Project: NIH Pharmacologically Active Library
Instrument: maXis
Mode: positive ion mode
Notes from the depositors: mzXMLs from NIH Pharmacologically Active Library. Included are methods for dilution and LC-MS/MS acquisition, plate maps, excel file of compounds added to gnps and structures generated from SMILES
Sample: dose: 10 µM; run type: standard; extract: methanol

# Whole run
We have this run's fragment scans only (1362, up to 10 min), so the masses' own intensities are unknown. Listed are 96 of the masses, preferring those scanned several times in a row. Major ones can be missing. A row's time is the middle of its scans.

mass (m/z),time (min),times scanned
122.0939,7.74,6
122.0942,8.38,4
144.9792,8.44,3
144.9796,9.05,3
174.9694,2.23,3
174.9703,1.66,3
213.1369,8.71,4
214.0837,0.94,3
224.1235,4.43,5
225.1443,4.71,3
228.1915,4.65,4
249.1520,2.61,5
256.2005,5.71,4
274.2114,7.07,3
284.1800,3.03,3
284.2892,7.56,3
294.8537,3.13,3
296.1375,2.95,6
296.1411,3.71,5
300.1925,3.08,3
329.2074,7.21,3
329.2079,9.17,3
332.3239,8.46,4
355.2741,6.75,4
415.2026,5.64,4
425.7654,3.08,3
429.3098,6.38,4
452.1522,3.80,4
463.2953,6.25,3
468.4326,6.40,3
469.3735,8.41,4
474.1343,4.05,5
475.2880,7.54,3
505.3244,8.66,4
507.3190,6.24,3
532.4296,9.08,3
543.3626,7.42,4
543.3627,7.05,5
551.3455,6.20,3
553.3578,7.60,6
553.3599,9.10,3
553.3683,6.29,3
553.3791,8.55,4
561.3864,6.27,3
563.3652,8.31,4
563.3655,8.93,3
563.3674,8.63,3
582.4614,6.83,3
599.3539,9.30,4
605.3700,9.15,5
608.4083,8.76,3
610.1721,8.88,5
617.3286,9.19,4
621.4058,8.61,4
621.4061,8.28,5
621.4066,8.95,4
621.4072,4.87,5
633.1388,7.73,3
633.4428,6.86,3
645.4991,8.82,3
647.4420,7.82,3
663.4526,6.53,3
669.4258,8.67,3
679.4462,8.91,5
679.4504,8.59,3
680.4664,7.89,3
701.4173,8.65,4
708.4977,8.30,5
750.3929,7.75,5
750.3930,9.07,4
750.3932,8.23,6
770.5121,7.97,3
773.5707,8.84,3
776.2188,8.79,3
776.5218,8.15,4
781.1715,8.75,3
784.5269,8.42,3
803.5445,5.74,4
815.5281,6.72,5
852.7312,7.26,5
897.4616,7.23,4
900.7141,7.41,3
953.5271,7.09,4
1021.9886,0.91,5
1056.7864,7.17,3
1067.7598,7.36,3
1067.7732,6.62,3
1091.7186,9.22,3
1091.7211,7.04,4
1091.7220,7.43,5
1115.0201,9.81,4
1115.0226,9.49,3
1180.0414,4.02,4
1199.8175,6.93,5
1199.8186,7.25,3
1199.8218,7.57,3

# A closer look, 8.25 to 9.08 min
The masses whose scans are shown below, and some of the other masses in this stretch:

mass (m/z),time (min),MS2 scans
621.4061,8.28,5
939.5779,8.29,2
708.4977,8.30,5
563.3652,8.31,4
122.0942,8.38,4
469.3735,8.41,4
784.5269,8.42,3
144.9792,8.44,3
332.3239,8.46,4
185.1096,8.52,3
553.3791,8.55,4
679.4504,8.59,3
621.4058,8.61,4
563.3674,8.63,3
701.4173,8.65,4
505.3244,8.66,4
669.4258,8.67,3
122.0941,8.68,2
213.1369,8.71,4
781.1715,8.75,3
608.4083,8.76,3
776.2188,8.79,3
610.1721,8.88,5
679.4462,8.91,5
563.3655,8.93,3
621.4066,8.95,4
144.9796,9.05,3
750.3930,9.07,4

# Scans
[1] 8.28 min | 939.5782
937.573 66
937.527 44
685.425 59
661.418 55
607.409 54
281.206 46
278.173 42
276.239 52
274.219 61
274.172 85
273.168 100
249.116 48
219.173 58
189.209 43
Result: Tentative composition C56H86NaO6P2+. This ion alone may not settle the call.
Annotated peaks: 281.206 C15H30NaO3+

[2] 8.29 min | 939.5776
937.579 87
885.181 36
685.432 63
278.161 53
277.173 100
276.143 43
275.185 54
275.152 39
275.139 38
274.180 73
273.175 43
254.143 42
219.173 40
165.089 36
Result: Tentative composition C56H86NaO6P2+. This ion alone may not settle the call.

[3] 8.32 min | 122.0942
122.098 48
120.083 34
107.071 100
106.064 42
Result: [M+H]+ of C8H11N; best candidate, uncertain: N,N-Dimethylaniline, CN(C)c1ccccc1. Class: Pyridines and derivatives.
Possible structures for C8H11N [M+H]+ (probability): N,N-Dimethylaniline, CN(C)c1ccccc1 (59%) | 2,4,6-Trimethylpyridine, Cc1cc(C)nc(C)c1 (5%) | none of these (36%)
Annotated peaks: 106.064 C7H8N+ (loss of CH4) | 122.098 precursor

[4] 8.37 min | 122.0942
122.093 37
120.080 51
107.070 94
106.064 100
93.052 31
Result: [M+H]+ of C8H11N; best candidate, uncertain: N,N-Dimethylaniline, CN(C)c1ccccc1.

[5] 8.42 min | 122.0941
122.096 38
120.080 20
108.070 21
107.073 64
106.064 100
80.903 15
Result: [M+H]+ of C8H11N; best candidate, uncertain: N,N-Dimethylaniline, CN(C)c1ccccc1. Class: Pyridines and derivatives.
Possible structures for C8H11N [M+H]+ (probability): N,N-Dimethylaniline, CN(C)c1ccccc1 (58%) | 2,4,6-Trimethylpyridine, Cc1cc(C)nc(C)c1 (5%) | none of these (37%)
Annotated peaks: 106.064 C7H8N+ (loss of CH4) | 122.096 precursor

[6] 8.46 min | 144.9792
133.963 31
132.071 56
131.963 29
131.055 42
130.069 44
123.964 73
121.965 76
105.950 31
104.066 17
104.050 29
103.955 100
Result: Likely inorganic or metal-containing ion. A better scan would help confirm this.

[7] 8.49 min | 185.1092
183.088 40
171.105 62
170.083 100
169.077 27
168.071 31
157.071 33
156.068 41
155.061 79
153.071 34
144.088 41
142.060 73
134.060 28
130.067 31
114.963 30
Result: Tentative composition C12H13N2+. A better scan would help confirm this. Some main peaks are unassigned, so the spectrum may be mixed.

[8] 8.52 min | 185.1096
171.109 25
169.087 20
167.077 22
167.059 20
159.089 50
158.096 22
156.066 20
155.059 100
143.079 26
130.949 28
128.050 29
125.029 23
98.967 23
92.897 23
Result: Tentative composition C12H13N2+. A better scan would help confirm this. Some main peaks are unassigned, so the spectrum may be mixed.

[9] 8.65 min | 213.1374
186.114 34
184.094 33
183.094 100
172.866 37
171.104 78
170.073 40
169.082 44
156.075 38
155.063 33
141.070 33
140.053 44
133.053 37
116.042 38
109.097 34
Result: Tentative composition C14H17N2+. A better scan would help confirm this. Some main peaks are unassigned, so the spectrum may be mixed.

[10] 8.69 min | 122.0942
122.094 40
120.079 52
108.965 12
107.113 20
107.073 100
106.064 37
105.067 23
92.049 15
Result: [M+H]+ of C8H11N; best candidate, uncertain: N,N-Dimethylaniline, CN(C)c1ccccc1. Class: Pyridines and derivatives.
Possible structures for C8H11N [M+H]+ (probability): N,N-Dimethylaniline, CN(C)c1ccccc1 (56%) | 2,4,6-Trimethylpyridine, Cc1cc(C)nc(C)c1 (5%) | none of these (39%)
Annotated peaks: 92.049 C6H6N+ (loss of C2H6) | 106.064 C7H8N+ (loss of CH4) | 122.094 precursor

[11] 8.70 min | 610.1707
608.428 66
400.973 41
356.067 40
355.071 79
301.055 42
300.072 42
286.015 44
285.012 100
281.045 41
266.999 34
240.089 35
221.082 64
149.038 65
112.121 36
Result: Likely siloxane background ion. A better scan would help confirm this.

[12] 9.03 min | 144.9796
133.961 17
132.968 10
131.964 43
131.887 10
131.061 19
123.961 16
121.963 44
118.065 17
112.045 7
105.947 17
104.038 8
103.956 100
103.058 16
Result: Likely inorganic or metal-containing ion. A better scan would help confirm this.

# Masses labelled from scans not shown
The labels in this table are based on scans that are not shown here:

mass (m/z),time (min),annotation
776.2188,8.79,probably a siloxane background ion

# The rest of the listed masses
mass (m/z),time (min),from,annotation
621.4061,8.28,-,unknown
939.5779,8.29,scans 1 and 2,tentatively C56H86NaO6P2+
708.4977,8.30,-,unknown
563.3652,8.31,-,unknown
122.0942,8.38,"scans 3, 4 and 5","tentatively N,N-Dimethylaniline, C8H11N [M+H]+, usually a lab contaminant"
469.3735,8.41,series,"likely an ethoxylated polymer, in a series 44.026 Da apart in neutral mass"
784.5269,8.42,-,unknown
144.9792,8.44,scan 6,probably an inorganic or metal-containing ion
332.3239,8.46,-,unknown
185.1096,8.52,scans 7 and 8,tentatively C12H13N2+ (the spectrum may be mixed)
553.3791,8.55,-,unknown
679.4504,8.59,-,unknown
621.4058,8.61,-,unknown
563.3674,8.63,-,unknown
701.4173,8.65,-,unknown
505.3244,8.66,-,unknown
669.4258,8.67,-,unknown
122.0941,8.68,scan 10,"tentatively N,N-Dimethylaniline, C8H11N [M+H]+, usually a lab contaminant"
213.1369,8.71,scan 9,tentatively C14H17N2+ (the spectrum may be mixed)
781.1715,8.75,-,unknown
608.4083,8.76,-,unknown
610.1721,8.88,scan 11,probably a siloxane background ion
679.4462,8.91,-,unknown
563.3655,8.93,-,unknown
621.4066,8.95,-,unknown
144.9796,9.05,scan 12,probably an inorganic or metal-containing ion
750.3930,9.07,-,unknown